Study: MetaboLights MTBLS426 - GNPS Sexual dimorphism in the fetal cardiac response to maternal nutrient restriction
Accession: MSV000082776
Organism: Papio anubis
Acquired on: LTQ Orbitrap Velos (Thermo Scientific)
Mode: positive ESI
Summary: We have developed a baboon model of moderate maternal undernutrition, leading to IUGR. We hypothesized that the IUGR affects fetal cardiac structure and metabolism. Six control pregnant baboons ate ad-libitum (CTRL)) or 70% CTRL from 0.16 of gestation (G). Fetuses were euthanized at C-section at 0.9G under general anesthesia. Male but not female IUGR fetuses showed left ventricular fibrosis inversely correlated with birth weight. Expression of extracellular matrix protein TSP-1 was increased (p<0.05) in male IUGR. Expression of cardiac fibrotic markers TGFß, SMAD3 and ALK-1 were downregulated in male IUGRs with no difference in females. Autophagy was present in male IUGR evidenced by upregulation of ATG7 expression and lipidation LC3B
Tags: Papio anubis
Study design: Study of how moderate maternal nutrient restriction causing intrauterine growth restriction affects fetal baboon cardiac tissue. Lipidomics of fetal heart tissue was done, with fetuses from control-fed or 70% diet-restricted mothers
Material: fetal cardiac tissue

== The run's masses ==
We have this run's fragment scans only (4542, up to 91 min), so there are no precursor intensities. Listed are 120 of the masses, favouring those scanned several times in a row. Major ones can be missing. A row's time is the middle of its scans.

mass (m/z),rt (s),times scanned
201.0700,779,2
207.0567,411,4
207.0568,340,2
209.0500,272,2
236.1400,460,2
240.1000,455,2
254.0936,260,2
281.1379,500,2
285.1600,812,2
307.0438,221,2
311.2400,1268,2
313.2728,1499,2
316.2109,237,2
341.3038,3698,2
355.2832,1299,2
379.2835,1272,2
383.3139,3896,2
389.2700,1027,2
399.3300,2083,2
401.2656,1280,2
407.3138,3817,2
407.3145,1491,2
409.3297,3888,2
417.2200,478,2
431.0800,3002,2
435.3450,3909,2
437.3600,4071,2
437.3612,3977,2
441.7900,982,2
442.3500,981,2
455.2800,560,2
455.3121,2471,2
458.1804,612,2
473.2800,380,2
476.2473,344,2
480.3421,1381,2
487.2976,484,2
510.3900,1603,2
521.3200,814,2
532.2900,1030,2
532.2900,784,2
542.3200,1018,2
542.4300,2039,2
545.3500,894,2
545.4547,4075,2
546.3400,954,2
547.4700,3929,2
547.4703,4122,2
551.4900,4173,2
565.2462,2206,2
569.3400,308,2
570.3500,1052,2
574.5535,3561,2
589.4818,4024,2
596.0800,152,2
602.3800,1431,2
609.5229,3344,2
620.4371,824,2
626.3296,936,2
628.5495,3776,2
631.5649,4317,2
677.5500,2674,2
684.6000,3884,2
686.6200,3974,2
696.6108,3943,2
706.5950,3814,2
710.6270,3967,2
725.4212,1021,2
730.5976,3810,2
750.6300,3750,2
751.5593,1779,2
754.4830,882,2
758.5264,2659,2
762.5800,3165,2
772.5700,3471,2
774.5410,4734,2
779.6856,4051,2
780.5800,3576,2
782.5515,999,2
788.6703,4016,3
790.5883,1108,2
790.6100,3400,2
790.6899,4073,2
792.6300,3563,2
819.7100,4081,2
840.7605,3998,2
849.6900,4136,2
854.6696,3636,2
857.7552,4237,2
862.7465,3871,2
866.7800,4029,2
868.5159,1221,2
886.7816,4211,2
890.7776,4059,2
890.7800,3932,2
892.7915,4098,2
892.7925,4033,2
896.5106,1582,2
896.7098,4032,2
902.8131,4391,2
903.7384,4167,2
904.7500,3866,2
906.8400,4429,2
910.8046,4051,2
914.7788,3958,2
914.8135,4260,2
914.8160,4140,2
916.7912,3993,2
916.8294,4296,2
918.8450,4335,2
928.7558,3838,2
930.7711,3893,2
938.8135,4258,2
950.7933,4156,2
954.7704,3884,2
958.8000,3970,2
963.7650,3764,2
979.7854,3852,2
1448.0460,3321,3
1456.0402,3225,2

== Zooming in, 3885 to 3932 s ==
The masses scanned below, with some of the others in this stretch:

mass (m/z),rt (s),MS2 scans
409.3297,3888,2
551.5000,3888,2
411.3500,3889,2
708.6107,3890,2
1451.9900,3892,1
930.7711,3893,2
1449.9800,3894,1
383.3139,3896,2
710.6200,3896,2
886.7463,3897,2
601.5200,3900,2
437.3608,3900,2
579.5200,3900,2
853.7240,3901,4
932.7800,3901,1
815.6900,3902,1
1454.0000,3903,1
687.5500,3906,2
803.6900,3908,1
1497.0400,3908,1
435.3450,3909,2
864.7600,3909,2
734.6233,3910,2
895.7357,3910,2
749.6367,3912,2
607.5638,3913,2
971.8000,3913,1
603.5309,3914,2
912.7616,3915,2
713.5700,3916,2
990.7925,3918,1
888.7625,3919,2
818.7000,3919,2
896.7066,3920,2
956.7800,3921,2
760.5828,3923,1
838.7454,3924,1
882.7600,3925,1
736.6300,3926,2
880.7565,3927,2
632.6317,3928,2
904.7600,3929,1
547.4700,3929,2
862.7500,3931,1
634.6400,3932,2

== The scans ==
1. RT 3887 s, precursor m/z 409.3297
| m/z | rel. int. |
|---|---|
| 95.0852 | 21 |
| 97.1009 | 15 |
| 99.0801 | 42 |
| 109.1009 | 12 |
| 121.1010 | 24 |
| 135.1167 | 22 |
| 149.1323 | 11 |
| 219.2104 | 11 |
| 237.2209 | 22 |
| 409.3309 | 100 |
Ion formula probably C25H45O4+.
Peaks: 409.3309 C25H45O4+ precursor; 237.2209 C16H29O+; 219.2104 C16H27+; 149.1323 C11H17+; 135.1167 C10H15+; 121.1010 C9H13+; 109.1009 C8H13+; 99.0801 C6H11O+; 97.1009 C7H13+; 95.0852 C7H11+

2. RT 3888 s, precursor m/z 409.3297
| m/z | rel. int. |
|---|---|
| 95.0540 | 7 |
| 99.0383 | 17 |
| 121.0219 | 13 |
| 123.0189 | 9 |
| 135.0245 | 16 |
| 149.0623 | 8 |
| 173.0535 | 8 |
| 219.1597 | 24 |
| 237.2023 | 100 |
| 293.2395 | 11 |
Ion formula C25H45O4+; adduct and structure open. A better scan would help confirm this. Much of the strong signal is not assigned to this ion.

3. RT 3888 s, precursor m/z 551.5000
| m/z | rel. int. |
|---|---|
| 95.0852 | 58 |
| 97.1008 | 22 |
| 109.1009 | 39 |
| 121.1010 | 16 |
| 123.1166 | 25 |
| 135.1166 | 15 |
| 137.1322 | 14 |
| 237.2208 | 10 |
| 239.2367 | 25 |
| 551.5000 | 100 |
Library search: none. Tentative formulas, best first: C35H67O4+, score 0.33. Fragments with one fitting formula: 137.1322 C10H17+, 135.1166 C10H15+, 123.1166 C9H15+, 121.1010 C9H13+, 109.1009 C8H13+, 97.1008 C7H13+, 95.0852 C7H11+.

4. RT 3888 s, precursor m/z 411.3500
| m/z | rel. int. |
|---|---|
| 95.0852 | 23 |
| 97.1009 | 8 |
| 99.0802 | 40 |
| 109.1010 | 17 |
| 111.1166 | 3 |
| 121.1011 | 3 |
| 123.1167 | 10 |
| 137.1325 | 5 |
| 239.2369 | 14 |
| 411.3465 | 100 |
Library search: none. No formula scored well. Fragments with one fitting formula: 137.1325 C10H17+, 123.1167 C9H15+, 121.1011 C9H13+, 111.1166 C8H15+, 109.1010 C8H13+, 97.1009 C7H13+, 95.0852 C7H11+.

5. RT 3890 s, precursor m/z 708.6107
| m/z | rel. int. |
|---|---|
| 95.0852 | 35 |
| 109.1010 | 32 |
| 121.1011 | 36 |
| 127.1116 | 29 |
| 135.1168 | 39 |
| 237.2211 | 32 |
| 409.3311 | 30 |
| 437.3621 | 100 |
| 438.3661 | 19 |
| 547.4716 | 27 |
Lipid: TG 40:2 (C43H78O6, [M+NH4]+).
Peaks: 547.4716 C35H63O4+; 437.3621 C27H49O4+; 409.3311 C25H45O4+; 237.2211 C16H29O+; 135.1168 C10H15+; 127.1116 C8H15O+; 121.1011 C9H13+; 109.1010 C8H13+; 95.0852 C7H11+

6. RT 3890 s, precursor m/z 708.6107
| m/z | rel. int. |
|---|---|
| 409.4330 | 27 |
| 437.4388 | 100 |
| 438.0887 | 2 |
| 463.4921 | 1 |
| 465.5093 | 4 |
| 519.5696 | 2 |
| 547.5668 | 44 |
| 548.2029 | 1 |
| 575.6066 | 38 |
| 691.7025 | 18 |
Ion formula C43H82NO6+; adduct and structure open. A better scan would help confirm this.

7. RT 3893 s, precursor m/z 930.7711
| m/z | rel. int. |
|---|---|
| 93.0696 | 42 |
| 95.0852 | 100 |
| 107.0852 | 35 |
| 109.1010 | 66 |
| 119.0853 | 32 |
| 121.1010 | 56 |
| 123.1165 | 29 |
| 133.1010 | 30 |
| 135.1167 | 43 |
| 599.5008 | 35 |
Ion formula probably C57H104NO8+.
Peaks: 599.5008 C39H67O4+; 135.1167 C10H15+; 133.1010 C10H13+; 123.1165 C9H15+; 121.1010 C9H13+; 119.0853 C9H11+; 109.1010 C8H13+; 107.0852 C8H11+; 95.0852 C7H11+; 93.0696 C7H9+

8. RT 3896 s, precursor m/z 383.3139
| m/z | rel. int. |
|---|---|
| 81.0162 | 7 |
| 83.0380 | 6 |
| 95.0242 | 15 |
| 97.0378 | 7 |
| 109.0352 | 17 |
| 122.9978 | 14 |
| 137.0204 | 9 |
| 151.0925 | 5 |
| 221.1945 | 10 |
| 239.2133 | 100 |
Ion formula C23H43O4+; adduct and structure open. A better scan would help confirm this. Much of the strong signal is not assigned to this ion.

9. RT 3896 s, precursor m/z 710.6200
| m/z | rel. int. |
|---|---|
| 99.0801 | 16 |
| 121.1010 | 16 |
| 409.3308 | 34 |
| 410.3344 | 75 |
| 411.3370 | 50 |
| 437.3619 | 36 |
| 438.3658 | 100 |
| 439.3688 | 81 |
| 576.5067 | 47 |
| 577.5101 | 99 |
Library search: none. No formula scored well. Fragments with one fitting formula: 121.1010 C9H13+.

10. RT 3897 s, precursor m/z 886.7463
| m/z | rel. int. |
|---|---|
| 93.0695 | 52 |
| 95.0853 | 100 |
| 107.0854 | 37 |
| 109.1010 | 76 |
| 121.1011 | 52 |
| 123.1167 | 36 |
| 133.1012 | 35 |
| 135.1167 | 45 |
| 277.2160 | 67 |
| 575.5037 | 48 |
Ion formula probably C55H100NO7+. Confidence 0.74.
Peaks: 575.5037 C37H67O4+; 277.2160 C18H29O2+; 135.1167 C10H15+; 133.1012 C10H13+; 123.1167 C9H15+; 121.1011 C9H13+; 109.1010 C8H13+; 107.0854 C8H11+; 95.0853 C7H11+; 93.0695 C7H9+

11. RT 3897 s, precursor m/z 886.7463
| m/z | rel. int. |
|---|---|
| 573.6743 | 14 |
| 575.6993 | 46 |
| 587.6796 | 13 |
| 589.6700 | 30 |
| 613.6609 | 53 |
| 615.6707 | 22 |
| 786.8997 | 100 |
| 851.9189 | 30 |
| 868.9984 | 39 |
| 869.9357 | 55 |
Ion formula probably C55H100NO7+. A better scan would help confirm this. Much of the strong signal is not assigned to this ion.

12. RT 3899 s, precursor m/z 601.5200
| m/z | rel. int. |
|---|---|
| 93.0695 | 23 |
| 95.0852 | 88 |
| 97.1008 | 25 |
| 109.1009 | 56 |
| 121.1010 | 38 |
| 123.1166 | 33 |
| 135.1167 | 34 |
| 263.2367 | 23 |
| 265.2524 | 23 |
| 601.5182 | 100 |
C39H69O4+; most likely C39H70O5 as [M+H-H2O]+. No structure assigned. Confidence 0.83.
Peaks: 601.5182 C39H69O4+ precursor; 265.2524 C18H33O+; 263.2367 C18H31O+; 135.1167 C10H15+; 123.1166 C9H15+; 121.1010 C9H13+; 109.1009 C8H13+; 97.1008 C7H13+; 95.0852 C7H11+; 93.0695 C7H9+

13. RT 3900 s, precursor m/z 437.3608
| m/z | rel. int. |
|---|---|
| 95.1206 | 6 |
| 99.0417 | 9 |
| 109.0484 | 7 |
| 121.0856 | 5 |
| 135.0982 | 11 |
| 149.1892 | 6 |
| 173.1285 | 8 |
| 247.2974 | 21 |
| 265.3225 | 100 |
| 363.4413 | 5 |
Ion formula C27H49O4+; adduct and structure open. A better scan would help confirm this. Much of the strong signal is not assigned to this ion.

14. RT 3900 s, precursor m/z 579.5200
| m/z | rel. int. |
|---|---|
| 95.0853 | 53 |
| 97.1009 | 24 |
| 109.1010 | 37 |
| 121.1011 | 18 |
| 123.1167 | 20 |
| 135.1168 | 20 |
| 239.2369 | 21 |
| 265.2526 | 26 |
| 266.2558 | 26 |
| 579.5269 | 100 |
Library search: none. No formula scored well. Fragments with one fitting formula: 135.1168 C10H15+, 123.1167 C9H15+, 121.1011 C9H13+, 109.1010 C8H13+, 97.1009 C7H13+, 95.0853 C7H11+.

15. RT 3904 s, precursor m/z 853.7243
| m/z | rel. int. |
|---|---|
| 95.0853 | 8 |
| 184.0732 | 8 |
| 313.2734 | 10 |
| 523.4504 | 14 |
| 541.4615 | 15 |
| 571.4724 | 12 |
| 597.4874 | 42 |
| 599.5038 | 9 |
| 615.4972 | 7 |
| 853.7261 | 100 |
Ion formula probably C55H97O6+. Confidence 0.69.
Peaks: 853.7261 C55H97O6+ precursor; 615.4972 C39H67O5+; 599.5038 C39H67O4+; 597.4874 C39H65O4+; 571.4724 C37H63O4+; 541.4615 C36H61O3+; 523.4504 C36H59O2+; 313.2734 C19H37O3+; 95.0853 C7H11+

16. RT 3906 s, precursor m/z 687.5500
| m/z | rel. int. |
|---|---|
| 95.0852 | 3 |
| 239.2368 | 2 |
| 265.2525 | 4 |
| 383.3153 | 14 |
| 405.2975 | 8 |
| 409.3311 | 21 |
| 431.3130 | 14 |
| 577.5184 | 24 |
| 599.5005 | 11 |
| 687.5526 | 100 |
C41H76NaO6+; most likely C41H76O6 as [M+Na]+. No structure assigned. Confidence 0.97. Likely class: Glycerolipids.
Peaks: 687.5526 C41H76NaO6+ precursor; 431.3130 C25H44NaO4+; 409.3311 C25H45O4+; 383.3153 C23H43O4+; 265.2525 C18H33O+; 239.2368 C16H31O+; 95.0852 C7H11+

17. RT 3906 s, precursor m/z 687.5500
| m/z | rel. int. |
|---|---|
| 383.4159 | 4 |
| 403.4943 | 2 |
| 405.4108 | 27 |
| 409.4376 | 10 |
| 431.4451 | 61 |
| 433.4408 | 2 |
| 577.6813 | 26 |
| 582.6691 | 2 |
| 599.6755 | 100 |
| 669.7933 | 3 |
Ion formula C41H76NaO6+; adduct and structure open. A better scan would help confirm this.

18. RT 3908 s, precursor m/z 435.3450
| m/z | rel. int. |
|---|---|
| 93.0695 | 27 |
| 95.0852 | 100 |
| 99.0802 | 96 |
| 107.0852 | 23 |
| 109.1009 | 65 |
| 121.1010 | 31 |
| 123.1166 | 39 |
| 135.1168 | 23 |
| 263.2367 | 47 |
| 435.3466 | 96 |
C27H47O4+; most likely C27H48O5 as [M+H-H2O]+. No structure assigned. Confidence 0.89.
Peaks: 435.3466 C27H47O4+ precursor; 263.2367 C18H31O+; 135.1168 C10H15+; 123.1166 C9H15+; 121.1010 C9H13+; 109.1009 C8H13+; 107.0852 C8H11+; 99.0802 C6H11O+; 95.0852 C7H11+; 93.0695 C7H9+

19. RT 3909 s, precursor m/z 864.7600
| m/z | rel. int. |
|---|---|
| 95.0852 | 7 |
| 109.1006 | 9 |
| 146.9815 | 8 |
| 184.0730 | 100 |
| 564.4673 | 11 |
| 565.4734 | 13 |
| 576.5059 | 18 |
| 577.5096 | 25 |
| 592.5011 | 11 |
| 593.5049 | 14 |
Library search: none. No formula scored well. Fragments with one fitting formula: 109.1006 C8H13+, 95.0852 C7H11+.

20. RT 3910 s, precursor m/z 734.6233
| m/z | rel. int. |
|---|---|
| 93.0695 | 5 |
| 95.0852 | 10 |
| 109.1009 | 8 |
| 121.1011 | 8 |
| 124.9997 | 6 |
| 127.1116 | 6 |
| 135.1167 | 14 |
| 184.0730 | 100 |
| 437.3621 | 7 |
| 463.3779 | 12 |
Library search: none. No formula scored well. Fragments with one fitting formula: 135.1167 C10H15+, 121.1011 C9H13+, 109.1009 C8H13+, 95.0852 C7H11+, 93.0695 C7H9+.

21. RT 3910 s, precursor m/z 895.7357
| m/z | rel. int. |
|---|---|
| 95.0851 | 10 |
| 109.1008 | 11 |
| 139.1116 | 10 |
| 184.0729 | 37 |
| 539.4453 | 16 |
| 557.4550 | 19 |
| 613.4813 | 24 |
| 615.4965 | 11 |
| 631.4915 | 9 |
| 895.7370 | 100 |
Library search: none. No formula scored well. Fragments with one fitting formula: 109.1008 C8H13+, 95.0851 C7H11+.

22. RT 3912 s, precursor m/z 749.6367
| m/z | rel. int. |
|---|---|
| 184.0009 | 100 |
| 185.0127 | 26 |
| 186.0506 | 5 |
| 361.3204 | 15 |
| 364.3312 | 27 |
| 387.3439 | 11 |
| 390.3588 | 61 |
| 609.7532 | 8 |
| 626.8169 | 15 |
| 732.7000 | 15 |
Ion formula probably C45H85N2O6+. This ion alone may not settle the call. Confidence 0.80.
Peaks: 390.3588 C22H48NO4+; 361.3204 C23H41N2O+; 184.0009 C7H4O6+•

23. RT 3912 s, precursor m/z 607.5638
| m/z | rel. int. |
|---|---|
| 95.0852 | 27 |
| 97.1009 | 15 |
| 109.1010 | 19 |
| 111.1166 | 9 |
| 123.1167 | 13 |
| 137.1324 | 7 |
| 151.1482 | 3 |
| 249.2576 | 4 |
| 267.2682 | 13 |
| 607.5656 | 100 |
Ion formula C39H75O4+; adduct and structure open. Confidence 1.00. Likely class: Glycerolipids.
Peaks: 607.5656 C39H75O4+ precursor; 267.2682 C18H35O+; 249.2576 C18H33+; 151.1482 C11H19+; 137.1324 C10H17+; 123.1167 C9H15+; 111.1166 C8H15+; 109.1010 C8H13+; 97.1009 C7H13+; 95.0852 C7H11+

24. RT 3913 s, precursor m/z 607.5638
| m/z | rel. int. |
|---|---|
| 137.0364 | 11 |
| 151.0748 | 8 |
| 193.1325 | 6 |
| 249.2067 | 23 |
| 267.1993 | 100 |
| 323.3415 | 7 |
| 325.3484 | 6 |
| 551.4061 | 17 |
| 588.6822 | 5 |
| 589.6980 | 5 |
Ion formula C39H75O4+; adduct and structure open. A better scan would help confirm this.

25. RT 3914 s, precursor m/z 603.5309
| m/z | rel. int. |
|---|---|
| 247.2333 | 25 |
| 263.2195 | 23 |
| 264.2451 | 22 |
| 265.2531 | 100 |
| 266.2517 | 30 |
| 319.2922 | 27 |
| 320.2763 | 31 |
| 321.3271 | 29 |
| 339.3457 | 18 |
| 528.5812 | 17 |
Ion formula C39H71O4+; adduct and structure open. A better scan would help confirm this.

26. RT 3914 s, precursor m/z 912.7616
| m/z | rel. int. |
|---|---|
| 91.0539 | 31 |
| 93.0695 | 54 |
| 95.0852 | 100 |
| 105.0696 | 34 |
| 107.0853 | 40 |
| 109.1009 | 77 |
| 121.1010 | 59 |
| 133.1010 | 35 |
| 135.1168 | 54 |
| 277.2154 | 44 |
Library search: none. No formula scored well. Fragments with one fitting formula: 135.1168 C10H15+, 133.1010 C10H13+, 121.1010 C9H13+, 109.1009 C8H13+, 107.0853 C8H11+, 105.0696 C8H9+, 95.0852 C7H11+, 93.0695 C7H9+, 91.0539 C7H7+.

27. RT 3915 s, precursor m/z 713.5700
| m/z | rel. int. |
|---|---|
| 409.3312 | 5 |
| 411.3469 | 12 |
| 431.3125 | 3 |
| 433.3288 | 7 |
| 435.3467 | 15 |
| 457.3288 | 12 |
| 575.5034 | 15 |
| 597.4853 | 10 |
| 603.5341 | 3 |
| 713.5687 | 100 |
C43H78NaO6+; most likely C43H78O6 as [M+Na]+. No structure assigned. Confidence 0.96. Likely class: Glycerolipids.
Peaks: 713.5687 C43H78NaO6+ precursor; 597.4853 C37H66NaO4+; 457.3288 C27H46NaO4+; 435.3467 C27H47O4+; 431.3125 C25H44NaO4+; 411.3469 C25H47O4+; 409.3312 C25H45O4+

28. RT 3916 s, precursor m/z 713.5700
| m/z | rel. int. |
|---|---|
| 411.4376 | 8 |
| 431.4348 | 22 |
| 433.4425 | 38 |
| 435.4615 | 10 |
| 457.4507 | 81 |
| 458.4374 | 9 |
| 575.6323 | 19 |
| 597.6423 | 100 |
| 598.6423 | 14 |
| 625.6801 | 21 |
Ion formula C43H78NaO6+; adduct and structure open. A better scan would help confirm this.

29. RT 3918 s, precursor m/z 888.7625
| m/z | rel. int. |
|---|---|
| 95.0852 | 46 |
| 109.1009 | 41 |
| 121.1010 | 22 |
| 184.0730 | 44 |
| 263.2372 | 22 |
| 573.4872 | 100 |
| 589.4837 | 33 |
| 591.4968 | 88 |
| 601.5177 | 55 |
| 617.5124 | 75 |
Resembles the [M+NH4]+ spectrum of TG 50:3 (m/z 846.7545); the precursor differs by +C2H2O. Likely C55H98O7, observed as [M+NH4]+. The formula is firmer than the structure.
Peaks: 617.5124 C39H69O5+; 601.5177 C39H69O4+; 591.4968 C37H67O5+; 589.4837 C37H65O5+; 573.4872 C37H65O4+; 263.2372 C18H31O+; 121.1010 C9H13+; 109.1009 C8H13+; 95.0852 C7H11+

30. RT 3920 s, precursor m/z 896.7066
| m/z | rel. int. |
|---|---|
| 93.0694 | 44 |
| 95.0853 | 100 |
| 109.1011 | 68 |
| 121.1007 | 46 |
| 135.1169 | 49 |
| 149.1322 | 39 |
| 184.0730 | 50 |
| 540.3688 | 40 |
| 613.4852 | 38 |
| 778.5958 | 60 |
Level 3: PC 44:3 | C52H98NO8P | [M+H]+.
Peaks: 184.0730 C5H15NO4P+; 149.1322 C11H17+; 135.1169 C10H15+; 121.1007 C9H13+; 109.1011 C8H13+; 95.0853 C7H11+; 93.0694 C7H9+

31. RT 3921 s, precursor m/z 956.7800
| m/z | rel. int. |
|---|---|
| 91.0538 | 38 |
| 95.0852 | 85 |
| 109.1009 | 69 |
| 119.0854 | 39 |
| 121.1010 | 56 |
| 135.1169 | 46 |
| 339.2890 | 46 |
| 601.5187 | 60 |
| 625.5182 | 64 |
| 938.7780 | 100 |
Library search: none. No formula scored well. Fragments with one fitting formula: 135.1169 C10H15+, 121.1010 C9H13+, 119.0854 C9H11+, 109.1009 C8H13+, 95.0852 C7H11+, 91.0538 C7H7+.

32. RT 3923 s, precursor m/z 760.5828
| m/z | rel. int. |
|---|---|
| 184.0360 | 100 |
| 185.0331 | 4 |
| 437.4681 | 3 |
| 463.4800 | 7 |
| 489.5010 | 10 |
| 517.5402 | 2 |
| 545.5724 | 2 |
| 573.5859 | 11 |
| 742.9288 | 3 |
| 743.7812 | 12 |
Ion formula C42H83NO8P+; adduct and structure open. Confidence 0.97. Likely class: Glycerophospholipids.
Peaks: 489.5010 C34H65O+; 184.0360 C4H11NO5P+

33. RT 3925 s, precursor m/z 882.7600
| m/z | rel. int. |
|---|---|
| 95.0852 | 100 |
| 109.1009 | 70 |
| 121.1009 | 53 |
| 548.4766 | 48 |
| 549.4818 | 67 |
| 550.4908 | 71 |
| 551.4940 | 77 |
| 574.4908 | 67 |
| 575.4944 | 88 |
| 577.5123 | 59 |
Ion formula probably C53H102NO8+. The selected precursor is its M+2 isotope peak.

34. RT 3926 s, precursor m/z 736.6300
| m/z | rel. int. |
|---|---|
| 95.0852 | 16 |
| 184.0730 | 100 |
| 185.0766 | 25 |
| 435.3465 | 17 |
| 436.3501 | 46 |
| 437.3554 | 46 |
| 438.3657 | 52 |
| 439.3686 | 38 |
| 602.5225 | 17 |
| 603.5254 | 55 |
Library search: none. No formula scored well. Fragments with one fitting formula: 95.0852 C7H11+.

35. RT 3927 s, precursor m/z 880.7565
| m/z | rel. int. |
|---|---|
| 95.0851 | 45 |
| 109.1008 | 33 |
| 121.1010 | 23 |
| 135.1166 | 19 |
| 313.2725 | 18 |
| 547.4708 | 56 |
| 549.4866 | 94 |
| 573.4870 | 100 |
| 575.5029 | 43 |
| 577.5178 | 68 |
Ion formula C53H102NO8+; adduct and structure open. Confidence 0.92. Likely class: Glycerolipids.
Peaks: 577.5178 C37H69O4+; 575.5029 C37H67O4+; 549.4866 C35H65O4+; 547.4708 C35H63O4+; 313.2725 C19H37O3+; 135.1166 C10H15+; 121.1010 C9H13+; 109.1008 C8H13+; 95.0851 C7H11+

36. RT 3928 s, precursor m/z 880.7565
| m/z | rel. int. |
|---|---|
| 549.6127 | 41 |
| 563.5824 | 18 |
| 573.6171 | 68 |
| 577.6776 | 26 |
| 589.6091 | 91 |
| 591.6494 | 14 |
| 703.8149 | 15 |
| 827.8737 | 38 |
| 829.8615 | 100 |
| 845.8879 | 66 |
Ion formula probably C53H102NO8+. A better scan would help confirm this. Much of the strong signal is not assigned to this ion.

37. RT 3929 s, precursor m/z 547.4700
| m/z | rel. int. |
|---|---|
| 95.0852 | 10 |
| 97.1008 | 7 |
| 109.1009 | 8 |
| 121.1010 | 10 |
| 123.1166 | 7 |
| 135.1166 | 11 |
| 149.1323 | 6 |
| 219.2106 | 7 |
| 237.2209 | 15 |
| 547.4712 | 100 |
Ion formula C35H63O4+; adduct and structure open. Confidence 0.97. Likely class: Glycerolipids.
Peaks: 547.4712 C35H63O4+ precursor; 237.2209 C16H29O+; 219.2106 C16H27+; 149.1323 C11H17+; 135.1166 C10H15+; 123.1166 C9H15+; 121.1010 C9H13+; 109.1009 C8H13+; 97.1008 C7H13+; 95.0852 C7H11+

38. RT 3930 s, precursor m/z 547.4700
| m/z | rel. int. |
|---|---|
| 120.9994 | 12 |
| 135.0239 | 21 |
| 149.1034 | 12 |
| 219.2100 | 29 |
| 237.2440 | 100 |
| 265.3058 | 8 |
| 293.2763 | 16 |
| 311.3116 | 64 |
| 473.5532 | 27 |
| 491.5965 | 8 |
Ion formula C35H63O4+; adduct and structure open. A better scan would help confirm this. Much of the strong signal is not assigned to this ion.

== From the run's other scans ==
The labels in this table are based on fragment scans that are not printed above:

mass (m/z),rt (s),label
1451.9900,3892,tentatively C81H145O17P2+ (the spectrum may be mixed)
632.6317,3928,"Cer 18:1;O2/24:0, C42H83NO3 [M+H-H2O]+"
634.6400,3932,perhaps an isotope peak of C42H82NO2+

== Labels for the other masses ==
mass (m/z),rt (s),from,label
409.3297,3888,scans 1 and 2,tentatively C25H45O4+
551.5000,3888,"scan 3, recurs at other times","no label (perhaps background, or a peak's tail)"
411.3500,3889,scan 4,no label
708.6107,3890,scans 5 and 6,"TG 40:2, C43H78O6 [M+NH4]+"
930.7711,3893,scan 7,tentatively C57H104NO8+
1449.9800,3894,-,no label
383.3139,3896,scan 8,probably C23H43O4+ (the spectrum may be mixed)
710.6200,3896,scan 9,no label
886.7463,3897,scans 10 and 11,tentatively C55H100NO7+
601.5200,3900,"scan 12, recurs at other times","probably C39H70O5 [M+H-H2O]+ (perhaps background, or a peak's tail)"
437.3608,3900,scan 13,probably C27H49O4+ (the spectrum may be mixed)
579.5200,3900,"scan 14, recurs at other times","no label (perhaps background, or a peak's tail)"
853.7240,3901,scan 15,tentatively C55H97O6+
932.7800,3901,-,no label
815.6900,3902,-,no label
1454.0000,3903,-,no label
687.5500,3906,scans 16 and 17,probably C41H76O6 [M+Na]+
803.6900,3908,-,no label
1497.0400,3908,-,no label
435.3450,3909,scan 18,probably C27H48O5 [M+H-H2O]+
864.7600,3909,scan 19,no label
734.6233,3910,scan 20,no label
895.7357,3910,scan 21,no label
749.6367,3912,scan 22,tentatively C45H85N2O6+
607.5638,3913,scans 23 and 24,C39H75O4+
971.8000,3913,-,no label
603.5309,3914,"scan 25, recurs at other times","probably C39H71O4+ (perhaps background, or a peak's tail)"
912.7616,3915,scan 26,no label
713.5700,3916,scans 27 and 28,probably C43H78O6 [M+Na]+
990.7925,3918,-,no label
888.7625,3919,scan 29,probably C55H98O7 [M+NH4]+
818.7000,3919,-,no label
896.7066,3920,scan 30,"PC 44:3, C52H98NO8P [M+H]+"
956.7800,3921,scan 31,no label
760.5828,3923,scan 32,C42H83NO8P+
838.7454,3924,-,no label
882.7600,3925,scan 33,perhaps an isotope peak of C53H102NO8+
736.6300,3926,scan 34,no label
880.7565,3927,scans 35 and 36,C53H102NO8+
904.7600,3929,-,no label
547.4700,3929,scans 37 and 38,C35H63O4+
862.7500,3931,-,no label